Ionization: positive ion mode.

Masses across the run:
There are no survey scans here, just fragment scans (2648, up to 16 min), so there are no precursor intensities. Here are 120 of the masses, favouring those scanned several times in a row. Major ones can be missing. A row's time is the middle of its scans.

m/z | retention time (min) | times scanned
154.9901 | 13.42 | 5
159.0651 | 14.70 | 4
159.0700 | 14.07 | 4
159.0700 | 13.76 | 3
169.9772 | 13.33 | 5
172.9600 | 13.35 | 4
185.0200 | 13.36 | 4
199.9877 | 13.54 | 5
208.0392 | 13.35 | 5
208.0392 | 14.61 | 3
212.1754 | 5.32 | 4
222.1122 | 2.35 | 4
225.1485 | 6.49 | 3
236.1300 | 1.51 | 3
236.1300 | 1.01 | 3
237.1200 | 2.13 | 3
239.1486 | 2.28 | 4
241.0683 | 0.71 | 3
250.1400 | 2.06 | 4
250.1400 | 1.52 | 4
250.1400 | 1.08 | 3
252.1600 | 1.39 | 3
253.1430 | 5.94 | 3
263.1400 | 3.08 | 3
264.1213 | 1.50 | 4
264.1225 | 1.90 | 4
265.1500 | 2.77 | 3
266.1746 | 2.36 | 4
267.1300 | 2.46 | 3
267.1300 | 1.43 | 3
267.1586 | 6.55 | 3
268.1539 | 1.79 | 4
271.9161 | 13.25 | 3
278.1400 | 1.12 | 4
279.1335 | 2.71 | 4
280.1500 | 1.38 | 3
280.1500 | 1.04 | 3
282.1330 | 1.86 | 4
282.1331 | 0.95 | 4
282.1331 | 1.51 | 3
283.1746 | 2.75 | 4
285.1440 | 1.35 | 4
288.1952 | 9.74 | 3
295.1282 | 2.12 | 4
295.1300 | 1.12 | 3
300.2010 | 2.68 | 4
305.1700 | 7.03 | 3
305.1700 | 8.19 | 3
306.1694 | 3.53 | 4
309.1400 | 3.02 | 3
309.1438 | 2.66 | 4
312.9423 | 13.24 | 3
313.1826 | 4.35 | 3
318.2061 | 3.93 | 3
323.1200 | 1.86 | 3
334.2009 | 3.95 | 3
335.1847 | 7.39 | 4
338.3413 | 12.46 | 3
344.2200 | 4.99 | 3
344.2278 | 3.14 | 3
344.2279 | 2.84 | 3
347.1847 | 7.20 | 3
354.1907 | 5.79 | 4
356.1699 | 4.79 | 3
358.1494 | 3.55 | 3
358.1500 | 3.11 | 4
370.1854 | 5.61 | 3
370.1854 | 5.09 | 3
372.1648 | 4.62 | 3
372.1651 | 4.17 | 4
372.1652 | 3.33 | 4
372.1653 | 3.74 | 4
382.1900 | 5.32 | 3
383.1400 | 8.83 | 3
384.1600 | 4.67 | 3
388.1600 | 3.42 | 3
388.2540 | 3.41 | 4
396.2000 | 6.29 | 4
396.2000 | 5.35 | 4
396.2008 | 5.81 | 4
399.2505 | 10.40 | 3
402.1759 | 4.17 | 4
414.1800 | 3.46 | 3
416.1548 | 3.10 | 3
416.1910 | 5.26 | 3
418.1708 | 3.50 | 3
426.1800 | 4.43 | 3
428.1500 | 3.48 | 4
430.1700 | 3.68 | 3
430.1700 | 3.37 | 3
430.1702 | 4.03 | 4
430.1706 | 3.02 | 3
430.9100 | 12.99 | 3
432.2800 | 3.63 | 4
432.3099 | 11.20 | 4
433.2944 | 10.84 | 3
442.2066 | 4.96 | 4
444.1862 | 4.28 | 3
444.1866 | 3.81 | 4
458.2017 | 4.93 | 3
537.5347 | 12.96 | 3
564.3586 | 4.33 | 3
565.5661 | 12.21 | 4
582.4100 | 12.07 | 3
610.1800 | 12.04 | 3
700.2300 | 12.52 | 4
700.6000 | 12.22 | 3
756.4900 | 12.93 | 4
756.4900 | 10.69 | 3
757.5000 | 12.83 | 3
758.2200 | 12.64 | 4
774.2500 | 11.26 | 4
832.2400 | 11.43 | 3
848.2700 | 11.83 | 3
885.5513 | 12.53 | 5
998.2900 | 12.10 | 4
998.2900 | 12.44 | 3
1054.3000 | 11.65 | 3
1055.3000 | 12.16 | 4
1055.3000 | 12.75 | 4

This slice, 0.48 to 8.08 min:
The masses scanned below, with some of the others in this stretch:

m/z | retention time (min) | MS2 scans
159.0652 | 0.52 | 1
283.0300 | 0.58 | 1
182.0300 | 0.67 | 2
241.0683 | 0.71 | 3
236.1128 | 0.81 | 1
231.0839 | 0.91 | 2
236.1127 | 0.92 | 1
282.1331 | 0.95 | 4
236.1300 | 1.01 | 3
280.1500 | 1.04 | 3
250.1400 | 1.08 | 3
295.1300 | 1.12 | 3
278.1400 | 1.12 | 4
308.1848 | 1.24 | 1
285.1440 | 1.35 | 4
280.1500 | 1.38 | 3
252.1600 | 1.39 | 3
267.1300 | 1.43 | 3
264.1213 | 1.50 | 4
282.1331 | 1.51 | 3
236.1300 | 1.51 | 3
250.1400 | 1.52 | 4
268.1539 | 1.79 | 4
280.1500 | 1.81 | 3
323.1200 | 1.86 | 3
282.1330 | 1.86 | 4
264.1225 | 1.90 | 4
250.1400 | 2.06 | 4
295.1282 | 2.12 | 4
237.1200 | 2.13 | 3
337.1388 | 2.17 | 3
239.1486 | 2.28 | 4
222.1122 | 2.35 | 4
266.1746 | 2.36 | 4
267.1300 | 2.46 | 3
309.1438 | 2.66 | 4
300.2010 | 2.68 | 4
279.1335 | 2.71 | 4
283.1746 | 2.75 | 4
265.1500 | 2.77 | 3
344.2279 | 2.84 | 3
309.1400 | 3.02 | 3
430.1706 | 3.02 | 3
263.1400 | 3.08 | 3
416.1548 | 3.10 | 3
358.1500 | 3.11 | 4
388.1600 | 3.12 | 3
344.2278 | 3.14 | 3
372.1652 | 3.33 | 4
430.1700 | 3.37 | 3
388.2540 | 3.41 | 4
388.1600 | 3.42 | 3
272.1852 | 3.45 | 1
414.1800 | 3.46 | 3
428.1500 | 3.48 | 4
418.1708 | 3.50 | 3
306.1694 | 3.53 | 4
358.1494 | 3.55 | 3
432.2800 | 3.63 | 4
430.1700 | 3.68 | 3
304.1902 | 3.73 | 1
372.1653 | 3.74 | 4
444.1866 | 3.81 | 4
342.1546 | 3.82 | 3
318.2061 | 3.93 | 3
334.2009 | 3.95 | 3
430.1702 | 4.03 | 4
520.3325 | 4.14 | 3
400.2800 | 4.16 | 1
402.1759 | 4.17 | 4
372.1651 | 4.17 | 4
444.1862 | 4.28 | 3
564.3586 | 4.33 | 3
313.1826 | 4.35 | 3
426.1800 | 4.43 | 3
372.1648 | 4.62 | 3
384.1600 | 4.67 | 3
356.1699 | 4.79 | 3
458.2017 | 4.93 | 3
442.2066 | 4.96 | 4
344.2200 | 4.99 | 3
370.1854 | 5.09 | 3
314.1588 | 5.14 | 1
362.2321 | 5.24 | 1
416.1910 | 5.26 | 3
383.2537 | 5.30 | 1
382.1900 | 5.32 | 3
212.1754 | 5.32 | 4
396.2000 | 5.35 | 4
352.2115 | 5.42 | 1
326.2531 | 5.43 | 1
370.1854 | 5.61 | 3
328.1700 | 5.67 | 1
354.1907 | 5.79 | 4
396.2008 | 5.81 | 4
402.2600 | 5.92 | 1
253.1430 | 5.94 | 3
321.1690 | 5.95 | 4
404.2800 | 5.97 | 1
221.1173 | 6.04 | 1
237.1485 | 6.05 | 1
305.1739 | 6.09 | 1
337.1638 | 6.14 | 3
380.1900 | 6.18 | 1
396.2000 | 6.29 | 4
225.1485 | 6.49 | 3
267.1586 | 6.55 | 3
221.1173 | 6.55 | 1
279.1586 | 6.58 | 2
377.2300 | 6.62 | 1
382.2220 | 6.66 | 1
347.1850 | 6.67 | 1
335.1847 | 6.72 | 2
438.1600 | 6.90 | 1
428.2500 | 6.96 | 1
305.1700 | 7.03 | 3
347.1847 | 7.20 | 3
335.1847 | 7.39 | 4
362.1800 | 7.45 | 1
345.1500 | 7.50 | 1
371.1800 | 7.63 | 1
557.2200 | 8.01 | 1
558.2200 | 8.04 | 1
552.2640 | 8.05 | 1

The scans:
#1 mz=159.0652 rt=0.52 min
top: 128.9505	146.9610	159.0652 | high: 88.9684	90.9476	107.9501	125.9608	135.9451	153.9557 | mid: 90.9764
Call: Likely inorganic or metal-containing ion.

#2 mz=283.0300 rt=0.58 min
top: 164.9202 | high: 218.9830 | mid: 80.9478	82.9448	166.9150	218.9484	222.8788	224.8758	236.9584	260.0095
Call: Likely inorganic or metal-containing ion.

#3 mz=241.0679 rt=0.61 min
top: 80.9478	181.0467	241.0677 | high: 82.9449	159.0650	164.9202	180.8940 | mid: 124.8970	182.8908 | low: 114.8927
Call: Ion formula C9H14NaO6+; adduct and structure open. Much of the strong signal is not assigned to this ion.

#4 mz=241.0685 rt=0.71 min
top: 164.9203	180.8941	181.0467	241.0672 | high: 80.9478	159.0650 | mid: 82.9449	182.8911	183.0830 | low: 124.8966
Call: Likely triacetin, CC(=O)OCC(COC(C)=O)OC(C)=O (C9H14O6, [M+Na]+).

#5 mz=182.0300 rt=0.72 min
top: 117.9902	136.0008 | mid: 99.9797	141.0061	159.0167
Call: Candidate ion formulas, none certain: C5H12NO2S2+ 0.38.

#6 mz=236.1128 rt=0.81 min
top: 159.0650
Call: Likely triacetin, CC(=O)OCC(COC(C)=O)OC(C)=O (C9H14O6, [M+NH4]+).
Annotated peaks: 159.0650: C7H11O4+ loss of C2H7NO2
Ranked candidates for C9H14O6 [M+NH4]+: 81% triacetin, CC(=O)OCC(COC(C)=O)OC(C)=O; 4% 1,1-diacetyloxypropan-2-yl acetate, CC(=O)OC(C)C(OC(C)=O)OC(C)=O; 15% none of these

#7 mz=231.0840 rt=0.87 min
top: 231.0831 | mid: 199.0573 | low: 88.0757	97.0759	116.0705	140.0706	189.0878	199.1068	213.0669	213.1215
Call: Best ion formula, uncertain: C8H16NaO6+. A better scan would help confirm this.

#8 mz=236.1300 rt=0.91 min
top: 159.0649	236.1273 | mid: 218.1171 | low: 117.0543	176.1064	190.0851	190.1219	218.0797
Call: Ion C13H18NO3+, likely [M+H]+ of C13H17NO3; structure open.

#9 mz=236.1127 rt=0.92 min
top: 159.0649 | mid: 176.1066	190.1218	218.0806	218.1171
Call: Likely triacetin, CC(=O)OCC(COC(C)=O)OC(C)=O (C9H14O6, [M+NH4]+).
Annotated peaks: 159.0649: C7H11O4+ loss of C2H7NO2
Ranked candidates for C9H14O6 [M+NH4]+: 81% triacetin, CC(=O)OCC(COC(C)=O)OC(C)=O; 4% 1,1-diacetyloxypropan-2-yl acetate, CC(=O)OC(C)C(OC(C)=O)OC(C)=O; 15% none of these

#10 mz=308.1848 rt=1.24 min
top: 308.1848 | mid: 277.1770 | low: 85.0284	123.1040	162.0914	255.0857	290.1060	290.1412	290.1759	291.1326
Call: By mass alone: 85.0284 C4H5O2+.

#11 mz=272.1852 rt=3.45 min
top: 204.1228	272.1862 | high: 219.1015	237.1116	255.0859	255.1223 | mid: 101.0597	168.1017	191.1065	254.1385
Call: Best ion formula, uncertain: C14H26NO4+. A better scan would help confirm this.
Annotated peaks: 101.0597: C5H9O2+; 168.1017: C9H14NO2+; 191.1065: C12H15O2+; 204.1228: C9H18NO4+ loss of C5H8; 272.1862: C14H26NO4+ precursor

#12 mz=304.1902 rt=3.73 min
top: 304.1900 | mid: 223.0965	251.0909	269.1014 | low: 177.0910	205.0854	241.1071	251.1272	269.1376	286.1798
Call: Reads as calcium adduct ion (CaC12H30N3O3+).

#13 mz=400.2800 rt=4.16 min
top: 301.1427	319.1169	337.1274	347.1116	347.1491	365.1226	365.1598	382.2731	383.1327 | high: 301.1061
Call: Not annotated.

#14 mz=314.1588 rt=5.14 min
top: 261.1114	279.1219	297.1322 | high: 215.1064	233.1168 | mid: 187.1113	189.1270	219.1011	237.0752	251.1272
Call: Level 3: related to the [M+NH4]+ ion of Ambrosic acid, C=C(C(=O)O)C1CC2(C)C(=O)CCC23OC1CC3C, with +O2 (+31.9898 Da). 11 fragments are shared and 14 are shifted. Likely C15H20O6, observed as [M+NH4]+. The link is tentative.
Annotated peaks: 187.1113: C13H15O+; 215.1064: C14H15O2+; 219.1011: C13H15O3+; 233.1168: C14H17O3+; 251.1272: C14H19O4+ loss of CH5NO2; 261.1114: C15H17O4+ loss of 2 H2O + NH3; 279.1219: C15H19O5+ loss of H2O + NH3; 297.1322: C15H21O6+ loss of NH3

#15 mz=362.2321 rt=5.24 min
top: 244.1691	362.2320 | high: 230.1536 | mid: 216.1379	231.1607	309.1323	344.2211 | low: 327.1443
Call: Ion formula C21H32NO4+; adduct and structure open.
Annotated peaks: 216.1379: C14H18NO+; 230.1536: C15H20NO+; 244.1691: C16H22NO+; 344.2211: C21H30NO3+ loss of H2O; 362.2320: C21H32NO4+ precursor

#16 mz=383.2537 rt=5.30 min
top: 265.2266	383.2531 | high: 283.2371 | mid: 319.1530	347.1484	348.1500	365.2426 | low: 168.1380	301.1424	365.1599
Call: Ion C20H35N2O5+, likely [M+H]+ of C20H34N2O5; structure open.
Annotated peaks: 168.1380: C10H18NO+; 265.2266: C16H29N2O+; 283.2371: C16H31N2O2+; 365.2426: C20H33N2O4+ loss of H2O; 383.2531: C20H35N2O5+ precursor

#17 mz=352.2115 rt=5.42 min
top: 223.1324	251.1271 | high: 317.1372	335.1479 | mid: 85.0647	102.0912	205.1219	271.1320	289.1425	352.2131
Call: Ion formula C19H30NO5+; adduct and structure open.
Annotated peaks: 85.0647: C5H9O+; 205.1219: C13H17O2+; 223.1324: C13H19O3+; 251.1271: C14H19O4+; 271.1320: C17H19O3+; 289.1425: C17H21O4+; 352.2131: C19H30NO5+ precursor

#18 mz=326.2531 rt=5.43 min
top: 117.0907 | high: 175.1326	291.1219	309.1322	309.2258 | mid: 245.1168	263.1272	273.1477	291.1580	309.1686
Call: Ion C15H36NO6+, likely [M+NH4]+ of C15H32O6; structure open.
Annotated peaks: 117.0907: C6H13O2+; 175.1326: C9H19O3+; 309.2258: C15H33O6+ loss of NH3

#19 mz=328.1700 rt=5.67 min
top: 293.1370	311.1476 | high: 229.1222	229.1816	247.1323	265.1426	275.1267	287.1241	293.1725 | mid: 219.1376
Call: Unknown.

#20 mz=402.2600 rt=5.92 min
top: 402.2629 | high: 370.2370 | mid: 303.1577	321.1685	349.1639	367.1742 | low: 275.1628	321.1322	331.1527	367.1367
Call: Not annotated.

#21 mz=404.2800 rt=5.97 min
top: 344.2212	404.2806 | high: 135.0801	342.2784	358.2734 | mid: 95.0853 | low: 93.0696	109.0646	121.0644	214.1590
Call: Ion formula C24H38NO4+; adduct and structure open.
Annotated peaks: 93.0696: C7H9+; 95.0853: C7H11+; 109.0646: C7H9O+; 121.0644: C8H9O+; 135.0801: C9H11O+; 214.1590: C15H20N+; 342.2784: C23H36NO+ loss of CH2O3; 344.2212: C21H30NO3+ loss of C3H8O; 358.2734: C23H36NO2+ loss of CH2O2; 404.2806: C24H38NO4+ precursor

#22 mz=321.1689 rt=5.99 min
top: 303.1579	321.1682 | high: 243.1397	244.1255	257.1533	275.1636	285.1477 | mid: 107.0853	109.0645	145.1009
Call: Ion formula C18H25O5+; adduct and structure open.
Annotated peaks: 107.0853: C8H11+; 109.0645: C7H9O+; 257.1533: C17H21O2+ loss of CH2O2 + H2O; 275.1636: C17H23O3+ loss of CH2O2; 285.1477: C18H21O3+ loss of 2 H2O; 303.1579: C18H23O4+ loss of H2O; 321.1682: C18H25O5+ precursor

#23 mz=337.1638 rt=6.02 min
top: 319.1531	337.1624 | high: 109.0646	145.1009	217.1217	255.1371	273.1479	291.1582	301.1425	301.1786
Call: Ion C18H25O6+, likely [M+H]+ of C18H24O6; structure open.
Annotated peaks: 109.0646: C7H9O+; 217.1217: C14H17O2+; 255.1371: C17H19O2+; 273.1479: C17H21O3+ loss of CH2O2 + H2O; 291.1582: C17H23O4+ loss of CH2O2; 301.1425: C18H21O4+ loss of 2 H2O; 319.1531: C18H23O5+ loss of H2O; 337.1624: C18H25O6+ precursor

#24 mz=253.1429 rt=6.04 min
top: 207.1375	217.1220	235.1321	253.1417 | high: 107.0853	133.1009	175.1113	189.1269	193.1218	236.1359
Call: Ion C14H21O4+, likely [M+H]+ of C14H20O4; structure open.
Annotated peaks: 107.0853: C8H11+; 175.1113: C12H15O+ loss of C2H6O3; 189.1269: C13H17O+ loss of CH2O2 + H2O; 193.1218: C12H17O2+ loss of C2H4O2; 207.1375: C13H19O2+ loss of CH2O2; 217.1220: C14H17O2+ loss of 2 H2O; 235.1321: C14H19O3+ loss of H2O; 253.1417: C14H21O4+ precursor

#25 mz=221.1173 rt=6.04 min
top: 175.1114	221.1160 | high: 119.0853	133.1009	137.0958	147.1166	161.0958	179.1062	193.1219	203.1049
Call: Ion formula C13H17O3+; adduct and structure open.
Annotated peaks: 119.0853: C9H11+; 137.0958: C9H13O+ loss of C4H4O2; 147.1166: C11H15+ loss of C2H2O3; 161.0958: C11H13O+ loss of C2H4O2; 175.1114: C12H15O+ loss of CH2O2; 179.1062: C11H15O2+ loss of C2H2O; 193.1219: C12H17O2+ loss of CO; 221.1160: C13H17O3+ precursor

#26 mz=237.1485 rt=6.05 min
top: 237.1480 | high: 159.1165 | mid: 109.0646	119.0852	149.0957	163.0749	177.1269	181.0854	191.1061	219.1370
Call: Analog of parthenolide (C=C1C(=O)OC2C1CCC(C)=CCCC1(C)OC21); mass difference -12.0000, -C. 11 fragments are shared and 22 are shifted. So [M+H]+ of C14H20O3. The scaffold is a hypothesis.
Annotated peaks: 109.0646: C7H9O+; 119.0852: C9H11+; 149.0957: C10H13O+ loss of C4H8O2; 159.1165: C12H15+ loss of C2H6O3; 163.0749: C10H11O2+ loss of C4H10O; 177.1269: C12H17O+ loss of C2H4O2; 191.1061: C12H15O2+ loss of C2H6O; 219.1370: C14H19O2+ loss of H2O; 237.1480: C14H21O3+ precursor

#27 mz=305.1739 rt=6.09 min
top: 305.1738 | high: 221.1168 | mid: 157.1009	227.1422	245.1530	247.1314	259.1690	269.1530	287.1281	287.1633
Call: Ion formula C18H25O4+; adduct and structure open.
Annotated peaks: 157.1009: C12H13+; 221.1168: C13H17O3+ loss of C5H8O; 227.1422: C16H19O+ loss of C2H6O3; 245.1530: C16H21O2+ loss of C2H4O2; 247.1314: C15H19O3+ loss of C3H6O; 259.1690: C17H23O2+ loss of CH2O2; 269.1530: C18H21O2+ loss of 2 H2O; 287.1633: C18H23O3+ loss of H2O; 305.1738: C18H25O4+ precursor

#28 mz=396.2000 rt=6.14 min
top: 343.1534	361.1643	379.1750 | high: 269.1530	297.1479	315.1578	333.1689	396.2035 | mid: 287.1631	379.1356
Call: Ion C20H30NO7+, likely [M+NH4]+ of C20H26O7; structure open.
Annotated peaks: 269.1530: C18H21O2+; 287.1631: C18H23O3+; 297.1479: C19H21O3+; 315.1578: C19H23O4+; 333.1689: C19H25O5+ loss of CH5NO2; 343.1534: C20H23O5+ loss of 2 H2O + NH3; 361.1643: C20H25O6+ loss of H2O + NH3; 379.1750: C20H27O7+ loss of NH3; 396.2035: C20H30NO7+ precursor

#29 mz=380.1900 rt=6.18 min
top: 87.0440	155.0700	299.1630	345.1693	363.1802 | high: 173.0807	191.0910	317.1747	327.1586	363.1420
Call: Ion formula C16H30NO9+; adduct and structure open. Much of the strong signal is not assigned to this ion.

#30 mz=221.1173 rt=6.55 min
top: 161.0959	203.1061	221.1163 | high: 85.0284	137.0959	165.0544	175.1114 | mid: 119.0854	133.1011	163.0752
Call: Ion formula C13H17O3+; adduct and structure open.
Annotated peaks: 85.0284: C4H5O2+; 119.0854: C9H11+; 137.0959: C9H13O+ loss of C4H4O2; 161.0959: C11H13O+ loss of C2H4O2; 163.0752: C10H11O2+ loss of C3H6O; 165.0544: C9H9O3+ loss of C4H8; 175.1114: C12H15O+ loss of CH2O2; 203.1061: C13H15O2+ loss of H2O; 221.1163: C13H17O3+ precursor

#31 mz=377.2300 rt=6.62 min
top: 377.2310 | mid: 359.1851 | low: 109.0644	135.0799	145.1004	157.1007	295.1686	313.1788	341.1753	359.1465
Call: Best ion formula, uncertain: C22H33O5+.
Annotated peaks: 109.0644: C7H9O+; 135.0799: C9H11O+; 157.1007: C12H13+; 295.1686: C20H23O2+; 313.1788: C20H25O3+; 377.2310: C22H33O5+ precursor

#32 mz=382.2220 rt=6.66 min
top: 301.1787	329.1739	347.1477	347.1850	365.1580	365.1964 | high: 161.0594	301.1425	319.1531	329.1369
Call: Ion C20H32NO6+, likely [M+NH4]+ of C20H28O6; structure open.
Annotated peaks: 161.0594: C10H9O2+; 301.1425: C18H21O4+; 301.1787: C19H25O3+; 319.1531: C18H23O5+; 329.1739: C20H25O4+ loss of 2 H2O + NH3; 347.1850: C20H27O5+ loss of H2O + NH3

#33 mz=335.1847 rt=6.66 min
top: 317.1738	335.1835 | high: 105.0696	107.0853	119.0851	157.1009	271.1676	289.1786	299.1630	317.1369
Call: Ion formula C19H27O5+; adduct and structure open.
Annotated peaks: 105.0696: C8H9+; 107.0853: C8H11+; 119.0851: C9H11+; 157.1009: C12H13+; 289.1786: C18H25O3+ loss of CH2O2; 299.1630: C19H23O3+ loss of 2 H2O; 317.1738: C19H25O4+ loss of H2O; 335.1835: C19H27O5+ precursor

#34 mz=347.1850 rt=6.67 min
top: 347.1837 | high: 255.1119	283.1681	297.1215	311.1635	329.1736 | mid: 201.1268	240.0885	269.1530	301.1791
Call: Appears at about the same time as scan 32, and together they fit one molecule, C20H28O6, as [M+NH4]+ there and [M+H-H2O]+ here. That would make the ion C20H27O5+.
Annotated peaks: 201.1268: C14H17O+; 269.1530: C18H21O2+ loss of C2H6O3; 283.1681: C19H23O2+ loss of CH2O2 + H2O; 301.1791: C19H25O3+ loss of CH2O2; 311.1635: C20H23O3+ loss of 2 H2O; 329.1736: C20H25O4+ loss of H2O; 347.1837: C20H27O5+ precursor

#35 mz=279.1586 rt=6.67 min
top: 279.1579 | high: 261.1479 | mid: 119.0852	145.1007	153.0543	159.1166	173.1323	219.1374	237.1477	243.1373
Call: Ion C16H23O4+, likely [M+H]+ of C16H22O4; structure open.
Annotated peaks: 119.0852: C9H11+; 153.0543: C8H9O3+; 159.1166: C12H15+; 173.1323: C13H17+; 219.1374: C14H19O2+ loss of C2H4O2; 237.1477: C14H21O3+ loss of C2H2O; 243.1373: C16H19O2+ loss of 2 H2O; 261.1479: C16H21O3+ loss of H2O; 279.1579: C16H23O4+ precursor

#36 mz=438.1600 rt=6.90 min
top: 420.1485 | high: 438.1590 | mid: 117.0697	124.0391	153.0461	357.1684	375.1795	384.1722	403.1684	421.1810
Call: Losses from the precursor: H2O to 420.1485. By mass alone: 124.0391 C6H6NO2+, 117.0697 C9H9+.

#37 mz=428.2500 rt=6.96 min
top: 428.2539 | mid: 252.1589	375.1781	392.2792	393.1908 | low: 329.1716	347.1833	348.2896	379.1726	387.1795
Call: Unknown.

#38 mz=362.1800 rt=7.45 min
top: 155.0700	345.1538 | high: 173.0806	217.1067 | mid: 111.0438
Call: Tentatively 1,4,11,14-tetraoxacycloicosane-5,10,15,20-tetrone, O=C1CCCCC(=O)OCCOC(=O)CCCCC(=O)OCCO1 (C16H24O8, [M+NH4]+). Likely class: Carboxylic acids and derivatives.
Annotated peaks: 111.0438: C6H7O2+; 155.0700: C8H11O3+; 173.0806: C8H13O4+; 217.1067: C10H17O5+; 345.1538: C16H25O8+ loss of NH3
Ranked candidates for C16H24O8 [M+NH4]+: 54% 1,4,11,14-tetraoxacycloicosane-5,10,15,20-tetrone, O=C1CCCCC(=O)OCCOC(=O)CCCCC(=O)OCCO1; 3% 1,6,11,16-tetraoxacycloicosane-2,5,12,15-tetrone, O=C1CCC(=O)OCCCCOC(=O)CCC(=O)OCCCCO1; 43% none of these

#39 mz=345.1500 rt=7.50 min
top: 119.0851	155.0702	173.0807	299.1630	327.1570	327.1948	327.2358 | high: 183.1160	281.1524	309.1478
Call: The ion at 173.0807 would be the monomer if this is a proton-bound dimer. By mass alone: 173.0807 C8H13O4+, 155.0702 C8H11O3+, 119.0851 C9H11+.

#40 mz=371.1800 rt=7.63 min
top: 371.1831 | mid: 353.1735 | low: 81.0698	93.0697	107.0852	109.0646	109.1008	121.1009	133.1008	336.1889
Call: By mass alone: 109.1008 C8H13+, 109.0646 C7H9O+, 107.0852 C8H11+, 93.0697 C7H9+, 81.0698 C6H9+.

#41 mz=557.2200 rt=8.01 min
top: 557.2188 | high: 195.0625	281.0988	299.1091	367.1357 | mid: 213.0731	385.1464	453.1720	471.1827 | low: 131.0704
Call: Likely CC(O)CC(=O)OC(C)CC(=O)OC(C)CC(=O)OC(C)CC(=O)OC(C)CC(=O)OC(C)CC(=O)O (C24H38O13, [M+Na]+). Likely class: Carboxylic acids and derivatives.
Annotated peaks: 131.0704: C6H11O3+; 195.0625: C8H12NaO4+; 213.0731: C8H14NaO5+; 281.0988: C12H18NaO6+; 299.1091: C12H20NaO7+; 367.1357: C16H24NaO8+; 385.1464: C16H26NaO9+; 453.1720: C20H30NaO10+; 471.1827: C20H32NaO11+ loss of C4H6O2; 557.2188: C24H38NaO13+ precursor
Ranked candidates for C24H38O13 [M+Na]+: 79% CC(O)CC(=O)OC(C)CC(=O)OC(C)CC(=O)OC(C)CC(=O)OC(C)CC(=O)OC(C)CC(=O)O; 21% none of these

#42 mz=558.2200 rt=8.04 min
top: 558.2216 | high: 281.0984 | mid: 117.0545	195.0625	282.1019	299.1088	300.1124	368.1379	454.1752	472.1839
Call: By mass alone: 117.0545 C5H9O3+.

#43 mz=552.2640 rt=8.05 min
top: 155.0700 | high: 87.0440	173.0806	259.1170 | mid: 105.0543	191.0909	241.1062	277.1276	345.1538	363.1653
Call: Appears at about the same time as scan 41, and together they fit one molecule, C24H38O13, as [M+Na]+ there and [M+NH4]+ here. Likely CC(O)CC(=O)OC(C)CC(=O)OC(C)CC(=O)OC(C)CC(=O)OC(C)CC(=O)OC(C)CC(=O)O (C24H38O13, [M+NH4]+). Likely class: Carboxylic acids and derivatives.
Annotated peaks: 87.0440: C4H7O2+; 105.0543: C4H9O3+; 155.0700: C8H11O3+; 173.0806: C8H13O4+; 191.0909: C8H15O5+; 241.1062: C12H17O5+; 259.1170: C12H19O6+; 277.1276: C12H21O7+; 345.1538: C16H25O8+; 363.1653: C16H27O9+
Ranked candidates for C24H38O13 [M+NH4]+: 75% CC(O)CC(=O)OC(C)CC(=O)OC(C)CC(=O)OC(C)CC(=O)OC(C)CC(=O)OC(C)CC(=O)O; 25% none of these

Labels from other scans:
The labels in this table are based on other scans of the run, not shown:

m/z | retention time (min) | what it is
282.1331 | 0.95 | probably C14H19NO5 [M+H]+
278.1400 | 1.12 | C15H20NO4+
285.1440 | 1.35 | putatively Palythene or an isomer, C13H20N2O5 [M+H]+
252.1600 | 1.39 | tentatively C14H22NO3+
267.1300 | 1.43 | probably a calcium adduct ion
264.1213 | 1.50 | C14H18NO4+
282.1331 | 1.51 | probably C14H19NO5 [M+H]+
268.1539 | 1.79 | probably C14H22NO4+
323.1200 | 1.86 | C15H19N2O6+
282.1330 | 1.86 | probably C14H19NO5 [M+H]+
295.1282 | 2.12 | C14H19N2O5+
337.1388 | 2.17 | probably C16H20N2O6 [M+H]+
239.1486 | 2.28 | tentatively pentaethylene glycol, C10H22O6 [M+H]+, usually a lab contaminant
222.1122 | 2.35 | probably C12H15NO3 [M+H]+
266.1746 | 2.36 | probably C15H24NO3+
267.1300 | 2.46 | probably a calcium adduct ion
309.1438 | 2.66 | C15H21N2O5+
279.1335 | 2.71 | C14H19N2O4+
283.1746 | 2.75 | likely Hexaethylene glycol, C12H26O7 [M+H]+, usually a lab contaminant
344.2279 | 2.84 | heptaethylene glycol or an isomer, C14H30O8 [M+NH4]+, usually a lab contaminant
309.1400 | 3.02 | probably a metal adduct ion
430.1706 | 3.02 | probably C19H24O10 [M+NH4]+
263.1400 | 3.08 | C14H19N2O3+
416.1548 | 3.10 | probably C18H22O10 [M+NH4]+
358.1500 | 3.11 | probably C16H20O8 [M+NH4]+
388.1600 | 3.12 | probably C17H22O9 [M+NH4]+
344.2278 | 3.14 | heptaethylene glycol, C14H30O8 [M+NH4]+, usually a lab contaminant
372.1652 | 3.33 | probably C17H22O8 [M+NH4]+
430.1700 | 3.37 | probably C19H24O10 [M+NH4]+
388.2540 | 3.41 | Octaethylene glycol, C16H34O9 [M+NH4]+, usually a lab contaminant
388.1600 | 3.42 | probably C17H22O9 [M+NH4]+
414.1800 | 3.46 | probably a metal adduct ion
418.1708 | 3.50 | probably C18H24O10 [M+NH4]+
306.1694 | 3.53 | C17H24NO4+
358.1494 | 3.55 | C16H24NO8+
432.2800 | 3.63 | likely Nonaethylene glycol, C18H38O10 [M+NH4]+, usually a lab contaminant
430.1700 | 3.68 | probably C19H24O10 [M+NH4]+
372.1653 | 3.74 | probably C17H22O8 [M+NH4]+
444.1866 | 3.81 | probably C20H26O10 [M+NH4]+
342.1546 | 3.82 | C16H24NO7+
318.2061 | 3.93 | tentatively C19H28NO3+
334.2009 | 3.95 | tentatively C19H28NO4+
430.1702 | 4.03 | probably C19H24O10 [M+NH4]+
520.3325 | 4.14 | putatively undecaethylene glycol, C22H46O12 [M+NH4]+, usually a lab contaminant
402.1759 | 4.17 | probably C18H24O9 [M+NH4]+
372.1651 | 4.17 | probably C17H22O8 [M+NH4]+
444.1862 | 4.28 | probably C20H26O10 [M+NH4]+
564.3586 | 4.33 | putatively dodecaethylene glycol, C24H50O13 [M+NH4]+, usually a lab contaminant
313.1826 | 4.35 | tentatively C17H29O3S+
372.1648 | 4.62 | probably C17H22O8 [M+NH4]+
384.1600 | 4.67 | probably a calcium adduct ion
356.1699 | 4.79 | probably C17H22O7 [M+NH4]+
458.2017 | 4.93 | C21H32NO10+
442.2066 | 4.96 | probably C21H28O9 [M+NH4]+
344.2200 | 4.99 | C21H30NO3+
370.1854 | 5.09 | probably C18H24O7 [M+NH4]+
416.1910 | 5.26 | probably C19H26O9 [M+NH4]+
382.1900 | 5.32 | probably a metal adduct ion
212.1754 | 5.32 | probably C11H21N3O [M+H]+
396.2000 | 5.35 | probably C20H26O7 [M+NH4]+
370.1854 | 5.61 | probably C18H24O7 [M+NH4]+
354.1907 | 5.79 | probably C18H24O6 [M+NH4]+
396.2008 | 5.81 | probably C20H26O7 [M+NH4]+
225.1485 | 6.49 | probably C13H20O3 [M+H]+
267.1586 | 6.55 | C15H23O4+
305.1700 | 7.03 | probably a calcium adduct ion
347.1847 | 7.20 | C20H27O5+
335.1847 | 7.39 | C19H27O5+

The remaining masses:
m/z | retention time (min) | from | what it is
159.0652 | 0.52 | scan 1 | probably an inorganic or metal-containing ion
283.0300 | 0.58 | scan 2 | probably an inorganic or metal-containing ion
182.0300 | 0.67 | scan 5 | unlabelled
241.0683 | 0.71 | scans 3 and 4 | likely triacetin, C9H14O6 [M+Na]+
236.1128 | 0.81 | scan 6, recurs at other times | likely triacetin, C9H14O6 [M+NH4]+ (perhaps background, or a peak's tail)
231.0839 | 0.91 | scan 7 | tentatively C8H16NaO6+
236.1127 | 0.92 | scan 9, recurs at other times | likely triacetin, C9H14O6 [M+NH4]+ (perhaps background, or a peak's tail)
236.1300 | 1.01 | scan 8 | probably C13H17NO3 [M+H]+
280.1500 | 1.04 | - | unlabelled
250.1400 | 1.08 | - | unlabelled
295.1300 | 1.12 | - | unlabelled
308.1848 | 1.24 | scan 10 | unlabelled
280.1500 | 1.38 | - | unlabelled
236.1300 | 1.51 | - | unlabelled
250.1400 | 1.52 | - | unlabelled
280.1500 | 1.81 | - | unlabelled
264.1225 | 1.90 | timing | probably [M+H-H2O]+ of the molecule that gives 282.1330 (C14H19NO5)
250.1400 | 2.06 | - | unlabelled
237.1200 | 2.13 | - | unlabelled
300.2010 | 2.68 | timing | probably [M+NH4]+ of the molecule that gives 283.1746 (likely Hexaethylene glycol), usually a lab contaminant
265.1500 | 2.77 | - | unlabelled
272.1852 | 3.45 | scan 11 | tentatively C14H26NO4+
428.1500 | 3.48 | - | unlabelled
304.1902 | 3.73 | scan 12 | probably a calcium adduct ion
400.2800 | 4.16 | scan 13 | unlabelled
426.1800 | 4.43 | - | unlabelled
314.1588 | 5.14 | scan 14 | probably C15H20O6 [M+NH4]+
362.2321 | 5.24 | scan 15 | C21H32NO4+
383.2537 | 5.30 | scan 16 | probably C20H34N2O5 [M+H]+
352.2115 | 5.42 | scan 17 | C19H30NO5+
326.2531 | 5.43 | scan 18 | probably C15H32O6 [M+NH4]+
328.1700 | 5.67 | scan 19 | unlabelled
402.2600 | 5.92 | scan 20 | unlabelled
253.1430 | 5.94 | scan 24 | probably C14H20O4 [M+H]+
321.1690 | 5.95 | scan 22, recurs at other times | C18H25O5+ (perhaps background, or a peak's tail)
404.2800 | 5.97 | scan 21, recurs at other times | C24H38NO4+ (perhaps background, or a peak's tail)
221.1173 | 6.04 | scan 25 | C13H17O3+
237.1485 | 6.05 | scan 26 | probably C14H20O3 [M+H]+
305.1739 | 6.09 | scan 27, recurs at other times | C18H25O4+ (perhaps background, or a peak's tail)
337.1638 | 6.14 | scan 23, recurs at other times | probably C18H24O6 [M+H]+ (perhaps background, or a peak's tail)
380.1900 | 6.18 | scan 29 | probably C16H30NO9+ (the spectrum may be mixed)
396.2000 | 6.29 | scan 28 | probably C20H26O7 [M+NH4]+
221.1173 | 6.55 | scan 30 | C13H17O3+
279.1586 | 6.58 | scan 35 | probably C16H22O4 [M+H]+
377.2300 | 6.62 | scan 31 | tentatively C22H33O5+
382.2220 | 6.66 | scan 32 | probably C20H28O6 [M+NH4]+
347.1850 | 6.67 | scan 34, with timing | probably [M+H-H2O]+ of the molecule that gives 382.2220 (C20H28O6)
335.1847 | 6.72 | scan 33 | C19H27O5+
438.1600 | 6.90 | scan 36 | unlabelled
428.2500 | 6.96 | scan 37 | unlabelled
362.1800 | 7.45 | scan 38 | tentatively 1,4,11,14-tetraoxacycloicosane-5,10,15,20-tetrone, C16H24O8 [M+NH4]+, usually a lab contaminant
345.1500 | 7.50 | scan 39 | unlabelled
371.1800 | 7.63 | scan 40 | unlabelled
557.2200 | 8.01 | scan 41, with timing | probably [M+Na]+ of the molecule that gives 552.2640 (C24H38O13), usually a lab contaminant
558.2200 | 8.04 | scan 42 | unlabelled
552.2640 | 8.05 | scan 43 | likely CC(O)CC(=O)OC(C)CC(=O)OC(C)CC(=O)OC(C)CC(=O)OC(C)CC(=O)OC(C)CC(=O)O, C24H38O13 [M+NH4]+, usually a lab contaminant

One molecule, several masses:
- At 1.86 min, 2 masses probably come from one molecule, C14H19NO5: 282.1330 [M+H]+ and 264.1225 [M+H-H2O]+.
- At 2.75 min, 2 masses probably come from one molecule, likely Hexaethylene glycol (C12H26O7), usually a lab contaminant: 283.1746 [M+H]+ and 300.2010 [M+NH4]+.
- At 6.66 min, 2 masses probably come from one molecule, C20H28O6: 382.2220 [M+NH4]+ and 347.1850 [M+H-H2O]+.
- At 8.05 min, 2 masses probably come from one molecule, likely CC(O)CC(=O)OC(C)CC(=O)OC(C)CC(=O)OC(C)CC(=O)OC(C)CC(=O)OC(C)CC(=O)O (C24H38O13), usually a lab contaminant: 552.2640 [M+NH4]+ and 557.2200 [M+Na]+.